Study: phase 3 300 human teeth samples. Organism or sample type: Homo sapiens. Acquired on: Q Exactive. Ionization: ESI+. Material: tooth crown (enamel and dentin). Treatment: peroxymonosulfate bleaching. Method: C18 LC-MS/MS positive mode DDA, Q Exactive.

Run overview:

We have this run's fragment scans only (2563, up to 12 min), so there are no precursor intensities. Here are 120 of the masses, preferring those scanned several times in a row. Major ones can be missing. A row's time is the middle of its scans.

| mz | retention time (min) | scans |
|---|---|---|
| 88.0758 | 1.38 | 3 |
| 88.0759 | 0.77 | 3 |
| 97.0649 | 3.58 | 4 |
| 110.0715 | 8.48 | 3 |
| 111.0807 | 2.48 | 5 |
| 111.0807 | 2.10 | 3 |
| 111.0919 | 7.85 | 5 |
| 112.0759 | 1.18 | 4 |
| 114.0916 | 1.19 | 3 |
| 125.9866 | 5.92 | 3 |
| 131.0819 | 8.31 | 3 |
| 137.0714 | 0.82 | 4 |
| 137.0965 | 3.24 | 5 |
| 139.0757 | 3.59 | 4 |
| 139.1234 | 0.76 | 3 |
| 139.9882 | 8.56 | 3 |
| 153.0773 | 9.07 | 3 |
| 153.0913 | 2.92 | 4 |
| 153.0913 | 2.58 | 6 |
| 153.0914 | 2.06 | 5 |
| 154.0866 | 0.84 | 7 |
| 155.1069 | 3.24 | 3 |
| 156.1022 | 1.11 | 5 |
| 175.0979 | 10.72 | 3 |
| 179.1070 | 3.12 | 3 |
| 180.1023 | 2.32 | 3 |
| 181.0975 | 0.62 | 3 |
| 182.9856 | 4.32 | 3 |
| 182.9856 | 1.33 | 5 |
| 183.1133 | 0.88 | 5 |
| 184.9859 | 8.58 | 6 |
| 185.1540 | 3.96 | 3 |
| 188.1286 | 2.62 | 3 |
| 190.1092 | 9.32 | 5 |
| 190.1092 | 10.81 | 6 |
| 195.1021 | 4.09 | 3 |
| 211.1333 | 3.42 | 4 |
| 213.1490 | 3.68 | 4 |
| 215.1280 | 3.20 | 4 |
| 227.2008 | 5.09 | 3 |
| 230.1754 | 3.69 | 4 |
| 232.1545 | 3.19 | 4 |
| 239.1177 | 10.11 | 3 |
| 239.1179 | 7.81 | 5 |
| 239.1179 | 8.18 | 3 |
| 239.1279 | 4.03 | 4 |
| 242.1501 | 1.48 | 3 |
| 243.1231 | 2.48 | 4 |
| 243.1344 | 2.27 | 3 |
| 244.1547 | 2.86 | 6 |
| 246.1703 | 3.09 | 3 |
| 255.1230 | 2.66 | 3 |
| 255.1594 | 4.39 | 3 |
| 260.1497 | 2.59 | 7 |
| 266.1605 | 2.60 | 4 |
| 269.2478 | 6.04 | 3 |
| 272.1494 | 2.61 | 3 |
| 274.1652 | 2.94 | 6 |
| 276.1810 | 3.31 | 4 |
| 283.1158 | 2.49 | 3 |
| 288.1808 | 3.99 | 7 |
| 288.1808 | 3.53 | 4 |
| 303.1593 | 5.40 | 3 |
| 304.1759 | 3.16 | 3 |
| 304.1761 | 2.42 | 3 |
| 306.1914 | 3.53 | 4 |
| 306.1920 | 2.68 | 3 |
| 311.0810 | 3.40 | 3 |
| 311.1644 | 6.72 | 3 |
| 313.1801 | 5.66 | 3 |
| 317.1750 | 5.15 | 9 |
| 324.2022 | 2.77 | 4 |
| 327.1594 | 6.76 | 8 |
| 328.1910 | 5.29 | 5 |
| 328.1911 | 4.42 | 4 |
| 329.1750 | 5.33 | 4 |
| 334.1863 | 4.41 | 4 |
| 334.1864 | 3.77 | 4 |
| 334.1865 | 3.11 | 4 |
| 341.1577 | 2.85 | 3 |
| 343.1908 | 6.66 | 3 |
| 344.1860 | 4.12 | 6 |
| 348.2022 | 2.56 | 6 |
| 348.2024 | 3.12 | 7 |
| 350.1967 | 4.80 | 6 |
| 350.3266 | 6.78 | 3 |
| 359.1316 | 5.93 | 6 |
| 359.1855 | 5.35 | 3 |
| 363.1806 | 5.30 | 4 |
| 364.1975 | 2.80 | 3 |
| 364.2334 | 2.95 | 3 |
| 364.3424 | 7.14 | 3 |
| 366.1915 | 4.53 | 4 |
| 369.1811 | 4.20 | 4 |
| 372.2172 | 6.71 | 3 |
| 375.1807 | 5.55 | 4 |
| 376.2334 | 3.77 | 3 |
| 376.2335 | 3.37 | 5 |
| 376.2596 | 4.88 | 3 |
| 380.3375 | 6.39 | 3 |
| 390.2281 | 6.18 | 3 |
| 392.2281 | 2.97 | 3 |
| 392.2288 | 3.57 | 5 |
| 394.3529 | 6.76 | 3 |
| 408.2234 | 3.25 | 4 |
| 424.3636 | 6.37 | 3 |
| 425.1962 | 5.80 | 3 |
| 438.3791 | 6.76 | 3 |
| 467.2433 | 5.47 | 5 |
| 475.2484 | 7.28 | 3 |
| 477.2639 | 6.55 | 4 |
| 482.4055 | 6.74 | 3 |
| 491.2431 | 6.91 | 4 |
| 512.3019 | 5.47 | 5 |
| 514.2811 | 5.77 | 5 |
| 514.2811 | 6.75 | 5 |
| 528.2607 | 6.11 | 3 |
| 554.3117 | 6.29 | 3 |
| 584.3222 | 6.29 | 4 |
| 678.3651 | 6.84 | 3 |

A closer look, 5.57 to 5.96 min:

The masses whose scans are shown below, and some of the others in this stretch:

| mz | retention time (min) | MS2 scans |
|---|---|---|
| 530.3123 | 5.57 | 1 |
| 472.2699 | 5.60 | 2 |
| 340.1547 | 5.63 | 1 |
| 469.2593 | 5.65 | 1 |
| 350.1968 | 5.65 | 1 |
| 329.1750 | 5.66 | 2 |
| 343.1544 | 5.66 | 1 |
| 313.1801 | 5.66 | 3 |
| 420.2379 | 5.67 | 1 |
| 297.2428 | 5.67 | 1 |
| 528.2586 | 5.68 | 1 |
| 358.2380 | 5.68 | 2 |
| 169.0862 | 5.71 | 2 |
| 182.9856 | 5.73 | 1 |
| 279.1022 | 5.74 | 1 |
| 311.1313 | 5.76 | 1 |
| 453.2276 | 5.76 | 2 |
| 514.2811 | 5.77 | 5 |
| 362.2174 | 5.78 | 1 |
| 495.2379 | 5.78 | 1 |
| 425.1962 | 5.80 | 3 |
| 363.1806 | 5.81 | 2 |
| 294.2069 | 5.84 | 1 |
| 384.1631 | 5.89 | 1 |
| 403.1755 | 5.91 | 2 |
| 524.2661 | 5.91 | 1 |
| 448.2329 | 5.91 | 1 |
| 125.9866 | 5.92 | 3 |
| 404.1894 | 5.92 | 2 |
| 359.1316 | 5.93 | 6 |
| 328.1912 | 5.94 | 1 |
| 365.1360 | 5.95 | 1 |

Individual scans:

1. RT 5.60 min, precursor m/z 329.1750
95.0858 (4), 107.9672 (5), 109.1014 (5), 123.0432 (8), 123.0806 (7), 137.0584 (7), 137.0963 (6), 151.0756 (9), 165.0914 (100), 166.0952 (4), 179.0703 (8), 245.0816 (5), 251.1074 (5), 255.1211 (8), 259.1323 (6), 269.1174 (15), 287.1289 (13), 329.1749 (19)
The ion is C20H25O4+.
Fragment ions:
95.0858 C7H11+
109.1014 C8H13+
137.0963 C9H13O+ loss of C11H12O3
151.0756 C9H11O2+ loss of C11H14O2
165.0914 C10H13O2+ loss of C10H12O2
179.0703 C10H11O3+ loss of C10H14O
245.0816 C14H13O4+ loss of C6H12
251.1074 C17H15O2+
269.1174 C17H17O3+ loss of C3H8O
287.1289 C17H19O4+ loss of C3H6
329.1749 precursor

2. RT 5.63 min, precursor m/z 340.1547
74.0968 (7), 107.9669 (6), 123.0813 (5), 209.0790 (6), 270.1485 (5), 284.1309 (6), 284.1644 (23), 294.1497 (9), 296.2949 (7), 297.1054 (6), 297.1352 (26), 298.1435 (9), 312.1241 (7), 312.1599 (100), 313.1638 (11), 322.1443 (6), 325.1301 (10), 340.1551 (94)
The ion is C20H22NO4+.
Fragment ions:
74.0968 C4H12N+
270.1485 C17H20NO2+ loss of C3H2O2
284.1644 C18H22NO2+ loss of C2O2
294.1497 C19H20NO2+ loss of CH2O2
298.1435 C18H20NO3+ loss of C2H2O
312.1241 C18H18NO4+ loss of C2H4
312.1599 C19H22NO3+ loss of CO
322.1443 C20H20NO3+ loss of H2O
340.1551 precursor

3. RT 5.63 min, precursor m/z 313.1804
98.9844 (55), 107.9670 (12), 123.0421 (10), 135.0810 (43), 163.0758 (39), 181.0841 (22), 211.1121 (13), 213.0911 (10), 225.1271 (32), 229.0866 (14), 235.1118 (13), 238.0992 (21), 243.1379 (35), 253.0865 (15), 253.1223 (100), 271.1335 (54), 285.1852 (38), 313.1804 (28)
C20H25O3+; most likely C20H24O3 as [M+H]+. No structure assigned.
Fragment ions:
135.0810 C9H11O+ loss of C11H14O2
163.0758 C10H11O2+ loss of C10H14O
211.1121 C15H15O+ loss of C5H10O2
213.0911 C14H13O2+ loss of C6H12O
225.1271 C16H17O+ loss of C4H8O2
229.0866 C14H13O3+ loss of C6H12
235.1118 C17H15O+
238.0992 C16H14O2+•
243.1379 C16H19O2+ loss of C4H6O
253.1223 C17H17O2+ loss of C3H8O
271.1335 C17H19O3+ loss of C3H6
285.1852 C19H25O2+ loss of CO
313.1804 precursor

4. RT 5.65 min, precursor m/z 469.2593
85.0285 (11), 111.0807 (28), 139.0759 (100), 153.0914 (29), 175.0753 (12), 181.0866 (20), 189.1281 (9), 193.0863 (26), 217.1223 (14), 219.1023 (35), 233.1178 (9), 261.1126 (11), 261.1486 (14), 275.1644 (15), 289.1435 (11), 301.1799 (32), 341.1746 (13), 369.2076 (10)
C28H37O6+; most likely C28H36O6 as [M+H]+. No structure assigned. A better scan would help confirm this.
Fragment ions:
85.0285 C4H5O2+
111.0807 C7H11O+
139.0759 C8H11O2+
153.0914 C9H13O2+
175.0753 C11H11O2+
181.0866 C10H13O3+
189.1281 C13H17O+
193.0863 C11H13O3+
217.1223 C14H17O2+
219.1023 C13H15O3+
233.1178 C14H17O3+
261.1126 C15H17O4+
261.1486 C16H21O3+
275.1644 C17H23O3+ loss of C11H14O3
289.1435 C17H21O4+ loss of C11H16O2
301.1799 C19H25O3+ loss of C9H12O3
341.1746 C21H25O4+ loss of C7H12O2
369.2076 C23H29O4+ loss of C5H8O2

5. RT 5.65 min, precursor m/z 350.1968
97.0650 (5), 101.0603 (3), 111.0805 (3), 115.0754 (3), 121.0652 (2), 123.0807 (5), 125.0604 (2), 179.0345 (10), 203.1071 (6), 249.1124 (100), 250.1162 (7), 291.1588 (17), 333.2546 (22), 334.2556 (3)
C19H28NO5+; most likely C19H24O5 as [M+NH4]+. No structure assigned. Class: Coumarins and derivatives.
Fragment ions:
97.0650 C6H9O+
179.0345 C9H7O4+ loss of C10H21NO
203.1071 C13H15O2+ loss of C6H13NO3
249.1124 C14H17O4+ loss of C5H11NO
291.1588 C17H23O4+ loss of C2H5NO

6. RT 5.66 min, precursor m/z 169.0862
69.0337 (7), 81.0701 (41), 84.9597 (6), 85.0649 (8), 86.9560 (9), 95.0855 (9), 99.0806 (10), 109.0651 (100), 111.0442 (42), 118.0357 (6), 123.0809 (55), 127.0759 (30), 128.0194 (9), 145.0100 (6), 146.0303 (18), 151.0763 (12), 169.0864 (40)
The ion is C9H13O3+.
Fragment ions:
69.0337 C4H5O+ loss of C5H8O2
81.0701 C6H9+ loss of C3H4O3
85.0649 C5H9O+ loss of C4H4O2
95.0855 C7H11+ loss of C2H2O3
99.0806 C6H11O+ loss of C3H2O2
109.0651 C7H9O+ loss of C2H4O2
111.0442 C6H7O2+ loss of C3H6O
127.0759 C7H11O2+ loss of C2H2O
151.0763 C9H11O2+ loss of H2O
169.0864 precursor

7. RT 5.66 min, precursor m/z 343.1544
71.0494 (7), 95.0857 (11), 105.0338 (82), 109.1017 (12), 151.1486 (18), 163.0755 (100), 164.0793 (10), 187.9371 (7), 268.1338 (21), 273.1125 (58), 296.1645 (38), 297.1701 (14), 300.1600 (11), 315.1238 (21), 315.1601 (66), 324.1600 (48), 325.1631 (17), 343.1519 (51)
Neutral losses: CO to 315.1601, C2H4 to 315.1238. By mass alone: 109.1017 C8H13+, 95.0857 C7H11+, 71.0494 C4H7O+. Formula: undetermined. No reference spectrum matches.

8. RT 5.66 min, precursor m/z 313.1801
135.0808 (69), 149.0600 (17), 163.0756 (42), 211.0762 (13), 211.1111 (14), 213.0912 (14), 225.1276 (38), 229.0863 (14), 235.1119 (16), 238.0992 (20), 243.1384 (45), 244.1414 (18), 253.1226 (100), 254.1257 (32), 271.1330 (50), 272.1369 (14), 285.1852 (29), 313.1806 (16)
C20H25O3+; most likely C20H24O3 as [M+H]+. No structure assigned.
Fragment ions:
135.0808 C9H11O+ loss of C11H14O2
149.0600 C9H9O2+ loss of C11H16O
163.0756 C10H11O2+ loss of C10H14O
211.0762 C14H11O2+ loss of C6H14O
213.0912 C14H13O2+ loss of C6H12O
225.1276 C16H17O+ loss of C4H8O2
229.0863 C14H13O3+ loss of C6H12
235.1119 C17H15O+
238.0992 C16H14O2+•
243.1384 C16H19O2+ loss of C4H6O
253.1226 C17H17O2+ loss of C3H8O
271.1330 C17H19O3+ loss of C3H6
285.1852 C19H25O2+ loss of CO
313.1806 precursor

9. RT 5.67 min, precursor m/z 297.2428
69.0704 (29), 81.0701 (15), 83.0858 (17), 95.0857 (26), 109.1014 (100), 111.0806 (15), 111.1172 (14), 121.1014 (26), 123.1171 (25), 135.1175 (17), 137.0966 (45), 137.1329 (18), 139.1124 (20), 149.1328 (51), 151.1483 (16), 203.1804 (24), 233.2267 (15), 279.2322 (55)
The ion is C18H33O3+.
Fragment ions:
69.0704 C5H9+
81.0701 C6H9+
83.0858 C6H11+
95.0857 C7H11+
109.1014 C8H13+ loss of C10H20O3
111.0806 C7H11O+ loss of C11H22O2
111.1172 C8H15+ loss of C10H18O3
121.1014 C9H13+ loss of C9H20O3
123.1171 C9H15+ loss of C9H18O3
135.1175 C10H15+ loss of C8H18O3
137.0966 C9H13O+ loss of C9H20O2
137.1329 C10H17+ loss of C8H16O3
139.1124 C9H15O+ loss of C9H18O2
149.1328 C11H17+ loss of C7H16O3
151.1483 C11H19+ loss of C7H14O3
203.1804 C15H23+
233.2267 C17H29+ loss of CH2O2 + H2O
279.2322 C18H31O2+ loss of H2O

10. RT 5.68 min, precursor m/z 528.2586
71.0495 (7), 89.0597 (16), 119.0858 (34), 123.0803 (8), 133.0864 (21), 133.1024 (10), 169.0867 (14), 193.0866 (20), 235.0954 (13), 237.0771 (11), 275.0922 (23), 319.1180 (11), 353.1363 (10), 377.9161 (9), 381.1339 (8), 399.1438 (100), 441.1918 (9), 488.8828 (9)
C29H38NO8+; most likely C29H34O8 as [M+NH4]+. No structure assigned. A better scan would help confirm this.
Fragment ions:
71.0495 C4H7O+
119.0858 C9H11+
133.1024 C10H13+
169.0867 C9H13O3+
193.0866 C11H13O3+
237.0771 C12H13O5+
275.0922 C15H15O5+
319.1180 C17H19O6+
381.1339 C22H21O6+ loss of C7H17NO2
399.1438 C22H23O7+ loss of C7H15NO
441.1918 C25H29O7+ loss of C4H9NO

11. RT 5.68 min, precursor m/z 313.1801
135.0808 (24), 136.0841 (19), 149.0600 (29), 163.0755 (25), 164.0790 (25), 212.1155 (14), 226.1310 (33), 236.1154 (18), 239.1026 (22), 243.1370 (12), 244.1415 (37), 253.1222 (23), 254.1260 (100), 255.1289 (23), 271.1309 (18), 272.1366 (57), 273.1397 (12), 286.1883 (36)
The ion is C20H25O3+. A better scan would help confirm this. Much of the strong signal is not assigned to this ion.

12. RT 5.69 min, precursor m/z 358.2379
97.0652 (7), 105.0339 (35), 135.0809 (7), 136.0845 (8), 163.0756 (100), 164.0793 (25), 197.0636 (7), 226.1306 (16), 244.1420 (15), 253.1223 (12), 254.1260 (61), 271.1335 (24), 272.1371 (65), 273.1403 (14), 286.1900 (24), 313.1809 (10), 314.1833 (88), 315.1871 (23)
Best ion formula, uncertain: C22H32NO3+. A better scan would help confirm this. Much of the strong signal is not assigned to this ion.

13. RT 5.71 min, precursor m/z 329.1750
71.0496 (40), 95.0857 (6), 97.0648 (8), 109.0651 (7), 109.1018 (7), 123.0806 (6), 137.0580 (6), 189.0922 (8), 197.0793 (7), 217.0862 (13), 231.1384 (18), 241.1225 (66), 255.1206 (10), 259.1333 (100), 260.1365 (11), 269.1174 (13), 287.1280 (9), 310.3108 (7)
The ion is C20H25O4+.
Fragment ions:
71.0496 C4H7O+
95.0857 C7H11+
97.0648 C6H9O+
109.0651 C7H9O+
109.1018 C8H13+
189.0922 C12H13O2+ loss of C8H12O2
217.0862 C13H13O3+ loss of C7H12O
231.1384 C15H19O2+ loss of C5H6O2
241.1225 C16H17O2+ loss of C4H8O2
259.1333 C16H19O3+ loss of C4H6O
269.1174 C17H17O3+ loss of C3H8O
287.1280 C17H19O4+ loss of C3H6

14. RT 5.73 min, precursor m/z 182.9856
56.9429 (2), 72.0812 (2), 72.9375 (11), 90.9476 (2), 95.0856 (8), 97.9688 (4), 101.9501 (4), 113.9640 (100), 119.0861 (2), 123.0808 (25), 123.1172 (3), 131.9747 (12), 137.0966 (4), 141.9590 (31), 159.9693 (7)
Reads as inorganic or metal-containing ion.

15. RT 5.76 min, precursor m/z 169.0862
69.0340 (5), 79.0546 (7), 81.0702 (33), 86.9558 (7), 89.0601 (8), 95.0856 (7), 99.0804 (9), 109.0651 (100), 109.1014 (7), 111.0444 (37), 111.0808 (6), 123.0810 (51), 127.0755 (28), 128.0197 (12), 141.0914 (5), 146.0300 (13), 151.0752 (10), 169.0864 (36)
The ion is C9H13O3+.
Fragment ions:
69.0340 C4H5O+ loss of C5H8O2
79.0546 C6H7+ loss of C3H6O3
81.0702 C6H9+ loss of C3H4O3
89.0601 C4H9O2+ loss of C5H4O
95.0856 C7H11+ loss of C2H2O3
99.0804 C6H11O+ loss of C3H2O2
109.0651 C7H9O+ loss of C2H4O2
111.0444 C6H7O2+ loss of C3H6O
111.0808 C7H11O+ loss of C2H2O2
127.0755 C7H11O2+ loss of C2H2O
141.0914 C8H13O2+ loss of CO
151.0752 C9H11O2+ loss of H2O
169.0864 precursor

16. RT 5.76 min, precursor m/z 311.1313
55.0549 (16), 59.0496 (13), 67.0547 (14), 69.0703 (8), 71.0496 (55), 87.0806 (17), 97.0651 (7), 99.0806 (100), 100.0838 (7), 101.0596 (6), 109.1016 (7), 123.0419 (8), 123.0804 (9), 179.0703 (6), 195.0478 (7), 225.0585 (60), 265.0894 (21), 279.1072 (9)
Neutral losses: C2H6O to 265.0894. Ranked ion formulas (unconfirmed): C16H23O4S+, score 0.74. The first would be C16H22O4S as [M+H]+. If C16H23O4S+: peaks explained: 265.0894 C14H17O3S+, 225.0585 C11H13O3S+, 195.0478 C10H11O2S+, 179.0703 C10H11O3+, 109.1016 C8H13+, 101.0596 C5H9O2+, 99.0806 C6H11O+, 97.0651 C6H9O+, 87.0806 C5H11O+, 71.0496 C4H7O+, 69.0703 C5H9+, 67.0547 C5H7+, 59.0496 C3H7O+, 55.0549 C4H7+. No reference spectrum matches.

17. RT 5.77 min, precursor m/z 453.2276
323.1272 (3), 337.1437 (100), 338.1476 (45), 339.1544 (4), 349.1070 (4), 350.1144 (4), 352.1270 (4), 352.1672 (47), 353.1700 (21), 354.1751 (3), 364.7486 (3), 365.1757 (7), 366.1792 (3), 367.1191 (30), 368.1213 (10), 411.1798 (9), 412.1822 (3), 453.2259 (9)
C27H33O6+; most likely C27H32O6 as [M+H]+. No structure assigned.
Fragment ions:
337.1437 C21H21O4+ loss of C6H12O2
352.1672 C22H24O4+•
365.1757 C23H25O4+ loss of C4H8O2
367.1191 C21H19O6+ loss of C6H14
411.1798 C24H27O6+ loss of C3H6
453.2259 precursor

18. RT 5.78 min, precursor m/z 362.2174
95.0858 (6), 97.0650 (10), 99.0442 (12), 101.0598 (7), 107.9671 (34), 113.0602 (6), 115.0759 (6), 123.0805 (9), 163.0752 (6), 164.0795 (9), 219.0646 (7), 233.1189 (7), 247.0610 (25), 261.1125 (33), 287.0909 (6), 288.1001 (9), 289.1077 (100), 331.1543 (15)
Best ion formula, uncertain: C17H32NO7+. The call may need more than this one scan. Much of the strong signal is not assigned to this ion.

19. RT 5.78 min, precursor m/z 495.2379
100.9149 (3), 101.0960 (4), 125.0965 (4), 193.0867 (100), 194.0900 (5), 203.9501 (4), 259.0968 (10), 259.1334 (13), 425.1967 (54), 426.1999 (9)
Ranked ion formulas (unconfirmed): C29H35O7+, score 0.85. If C29H35O7+: fragments: 425.1967 C25H29O6+, 259.1334 C16H19O3+, 259.0968 C15H15O4+, 193.0867 C11H13O3+, 125.0965 C8H13O+. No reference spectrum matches.

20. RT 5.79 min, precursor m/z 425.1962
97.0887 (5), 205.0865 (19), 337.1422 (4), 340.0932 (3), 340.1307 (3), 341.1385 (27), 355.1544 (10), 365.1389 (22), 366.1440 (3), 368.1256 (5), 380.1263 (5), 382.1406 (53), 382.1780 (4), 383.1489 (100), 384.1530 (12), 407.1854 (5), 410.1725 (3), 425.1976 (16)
Best ion formula, uncertain: C25H29O6+.
Fragment ions:
205.0865 C12H13O3+
341.1385 C20H21O5+ loss of C5H8O
355.1544 C21H23O5+ loss of C4H6O
365.1389 C22H21O5+ loss of C3H8O
382.1406 C22H22O6+•
383.1489 C22H23O6+ loss of C3H6
407.1854 C25H27O5+ loss of H2O
425.1976 precursor

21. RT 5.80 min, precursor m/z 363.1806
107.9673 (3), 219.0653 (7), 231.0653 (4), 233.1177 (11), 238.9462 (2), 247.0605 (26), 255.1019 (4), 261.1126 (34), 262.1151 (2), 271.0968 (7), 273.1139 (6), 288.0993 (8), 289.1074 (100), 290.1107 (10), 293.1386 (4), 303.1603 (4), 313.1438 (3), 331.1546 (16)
C20H27O6+; most likely C20H26O6 as [M+H]+. No structure assigned.
Fragment ions:
219.0653 C12H11O4+ loss of C8H16O2
231.0653 C13H11O4+ loss of C7H16O2
233.1177 C14H17O3+ loss of C6H10O3
247.0605 C13H11O5+ loss of C7H16O
261.1126 C15H17O4+ loss of C5H10O2
273.1139 C16H17O4+ loss of C4H10O2
289.1074 C16H17O5+ loss of C4H10O
331.1546 C19H23O5+ loss of CH4O

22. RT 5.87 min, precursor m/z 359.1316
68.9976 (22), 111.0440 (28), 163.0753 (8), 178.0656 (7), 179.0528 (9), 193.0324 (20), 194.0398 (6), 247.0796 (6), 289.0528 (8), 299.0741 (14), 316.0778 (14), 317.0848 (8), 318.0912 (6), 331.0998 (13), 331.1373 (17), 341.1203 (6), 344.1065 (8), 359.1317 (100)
Best ion formula, uncertain: C20H23O4S+.
Fragment ions:
68.9976 C3HO2+
111.0440 C6H7O2+
163.0753 C10H11O2+ loss of C10H12O2S
179.0528 C10H11OS+ loss of C10H12O3
193.0324 C10H9O2S+ loss of C10H14O2
194.0398 C10H10O2S+•
247.0796 C14H15O2S+ loss of C6H8O2
289.0528 C15H13O4S+ loss of C5H10
299.0741 C17H15O3S+ loss of C3H8O
316.0778 C17H16O4S+•
317.0848 C17H17O4S+ loss of C3H6
331.0998 C18H19O4S+ loss of C2H4
331.1373 C19H23O3S+ loss of CO
341.1203 C20H21O3S+ loss of H2O
359.1317 precursor

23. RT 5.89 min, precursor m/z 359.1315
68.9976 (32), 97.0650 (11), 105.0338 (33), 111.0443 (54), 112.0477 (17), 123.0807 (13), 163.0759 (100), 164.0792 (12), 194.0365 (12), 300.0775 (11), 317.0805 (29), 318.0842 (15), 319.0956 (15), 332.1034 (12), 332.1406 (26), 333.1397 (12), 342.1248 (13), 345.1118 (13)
Ranked ion formulas (unconfirmed): C20H23O4S+, score 0.62. The first would be C20H22O4S as [M+H]+. If C20H23O4S+: peaks explained: 163.0759 C10H11O2+, 111.0443 C6H7O2+, 105.0338 C7H5O+, 97.0650 C6H9O+, 68.9976 C3HO2+. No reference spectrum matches.

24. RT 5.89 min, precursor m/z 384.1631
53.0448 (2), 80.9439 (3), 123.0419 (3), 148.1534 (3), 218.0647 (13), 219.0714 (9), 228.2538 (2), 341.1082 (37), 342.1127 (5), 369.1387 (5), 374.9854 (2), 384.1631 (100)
C22H26NO3S+; most likely C22H25NO3S as [M+H]+. No structure assigned. A better scan would help confirm this.
Fragment ions:
218.0647 C12H12NOS+ loss of C10H14O2
219.0714 C12H13NOS+•
341.1082 C19H19NO3S+•
369.1387 C21H23NO3S+•
384.1631 precursor

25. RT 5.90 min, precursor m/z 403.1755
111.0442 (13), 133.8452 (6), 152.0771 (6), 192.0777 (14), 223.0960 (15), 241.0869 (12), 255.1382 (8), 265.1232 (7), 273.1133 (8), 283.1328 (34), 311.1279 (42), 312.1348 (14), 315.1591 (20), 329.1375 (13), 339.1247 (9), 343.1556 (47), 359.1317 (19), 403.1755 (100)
C22H27O7+; most likely C22H26O7 as [M+H]+. No structure assigned.
Fragment ions:
111.0442 C6H7O2+
192.0777 C11H12O3+•
241.0869 C15H13O3+ loss of C7H14O4
255.1382 C17H19O2+ loss of C5H8O5
265.1232 C18H17O2+ loss of C4H10O5
273.1133 C16H17O4+ loss of C6H10O3
283.1328 C18H19O3+ loss of C4H8O4
311.1279 C19H19O4+ loss of C3H8O3
315.1591 C19H23O4+ loss of C3H4O3
339.1247 C20H19O5+
343.1556 C20H23O5+ loss of C2H4O2
403.1755 precursor

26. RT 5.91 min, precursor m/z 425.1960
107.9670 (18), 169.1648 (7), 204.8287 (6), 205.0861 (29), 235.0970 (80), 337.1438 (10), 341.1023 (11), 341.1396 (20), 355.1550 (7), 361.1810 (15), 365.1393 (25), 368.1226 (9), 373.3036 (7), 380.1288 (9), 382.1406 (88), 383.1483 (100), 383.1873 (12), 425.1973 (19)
Best ion formula, uncertain: C25H29O6+. This ion alone may not settle the call.
Fragment ions:
205.0861 C12H13O3+
235.0970 C13H15O4+ loss of C12H14O2
337.1438 C21H21O4+ loss of C4H8O2
341.1023 C19H17O6+ loss of C6H12
341.1396 C20H21O5+ loss of C5H8O
355.1550 C21H23O5+ loss of C4H6O
361.1810 C24H25O3+ loss of CH2O2 + H2O
365.1393 C22H21O5+ loss of C3H8O
382.1406 C22H22O6+•
383.1483 C22H23O6+ loss of C3H6
383.1873 C23H27O5+ loss of C2H2O
425.1973 precursor

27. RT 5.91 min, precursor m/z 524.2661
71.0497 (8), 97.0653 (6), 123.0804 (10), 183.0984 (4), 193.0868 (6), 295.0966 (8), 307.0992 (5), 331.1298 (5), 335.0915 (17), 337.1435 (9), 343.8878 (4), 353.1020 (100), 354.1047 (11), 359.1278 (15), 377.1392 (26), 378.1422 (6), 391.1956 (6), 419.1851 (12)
By mass alone: 97.0653 C6H9O+, 71.0497 C4H7O+. Formula: undetermined. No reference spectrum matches.

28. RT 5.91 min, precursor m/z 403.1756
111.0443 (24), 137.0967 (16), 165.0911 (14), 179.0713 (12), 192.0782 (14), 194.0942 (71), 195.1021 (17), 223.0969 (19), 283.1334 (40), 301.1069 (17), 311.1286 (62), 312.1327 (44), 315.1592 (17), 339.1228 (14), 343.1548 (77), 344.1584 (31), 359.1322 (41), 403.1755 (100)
C22H27O7+; most likely C22H26O7 as [M+H]+. No structure assigned.
Fragment ions:
111.0443 C6H7O2+
137.0967 C9H13O+
165.0911 C10H13O2+
179.0713 C10H11O3+
192.0782 C11H12O3+•
194.0942 C11H14O3+•
195.1021 C11H15O3+
223.0969 C12H15O4+ loss of C10H12O3
283.1334 C18H19O3+ loss of C4H8O4
301.1069 C17H17O5+ loss of C5H10O2
311.1286 C19H19O4+ loss of C3H8O3
315.1592 C19H23O4+ loss of C3H4O3
339.1228 C20H19O5+
343.1548 C20H23O5+ loss of C2H4O2
403.1755 precursor

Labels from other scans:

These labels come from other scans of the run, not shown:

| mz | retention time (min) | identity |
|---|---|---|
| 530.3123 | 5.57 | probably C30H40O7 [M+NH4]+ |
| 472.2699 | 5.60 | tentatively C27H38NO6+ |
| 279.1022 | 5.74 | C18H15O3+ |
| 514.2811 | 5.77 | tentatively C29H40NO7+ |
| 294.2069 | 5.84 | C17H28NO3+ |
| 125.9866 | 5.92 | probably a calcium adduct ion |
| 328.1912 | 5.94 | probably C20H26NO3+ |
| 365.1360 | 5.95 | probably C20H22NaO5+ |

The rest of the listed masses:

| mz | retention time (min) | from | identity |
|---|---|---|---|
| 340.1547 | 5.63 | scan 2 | C20H22NO4+ |
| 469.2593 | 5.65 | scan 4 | probably C28H36O6 [M+H]+ |
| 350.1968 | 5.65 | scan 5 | probably C19H24O5 [M+NH4]+ |
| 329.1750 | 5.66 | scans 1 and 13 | C20H25O4+ |
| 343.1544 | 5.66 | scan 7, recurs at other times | unlabelled (perhaps background, or a peak's tail) |
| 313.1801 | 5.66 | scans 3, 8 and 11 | probably C20H24O3 [M+H]+ |
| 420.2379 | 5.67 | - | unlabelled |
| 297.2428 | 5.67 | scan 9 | C18H33O3+ |
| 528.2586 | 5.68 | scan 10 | probably C29H34O8 [M+NH4]+ |
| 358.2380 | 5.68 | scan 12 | tentatively C22H32NO3+ (the spectrum may be mixed) |
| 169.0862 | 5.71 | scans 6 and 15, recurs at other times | C9H13O3+ (perhaps background, or a peak's tail) |
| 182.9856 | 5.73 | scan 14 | probably an inorganic or metal-containing ion |
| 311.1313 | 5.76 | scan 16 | unlabelled |
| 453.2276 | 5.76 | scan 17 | probably C27H32O6 [M+H]+ |
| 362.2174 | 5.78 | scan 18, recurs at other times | tentatively C17H32NO7+ (the spectrum may be mixed) (perhaps background, or a peak's tail) |
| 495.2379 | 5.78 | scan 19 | unlabelled |
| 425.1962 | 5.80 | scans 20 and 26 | tentatively C25H29O6+ |
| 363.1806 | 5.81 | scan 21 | probably C20H26O6 [M+H]+ |
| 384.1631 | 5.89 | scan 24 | probably C22H25NO3S [M+H]+ |
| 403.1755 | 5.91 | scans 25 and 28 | probably C22H26O7 [M+H]+ |
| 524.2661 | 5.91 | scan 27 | unlabelled |
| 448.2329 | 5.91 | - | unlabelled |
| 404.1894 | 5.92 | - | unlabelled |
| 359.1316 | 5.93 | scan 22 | tentatively C20H23O4S+ |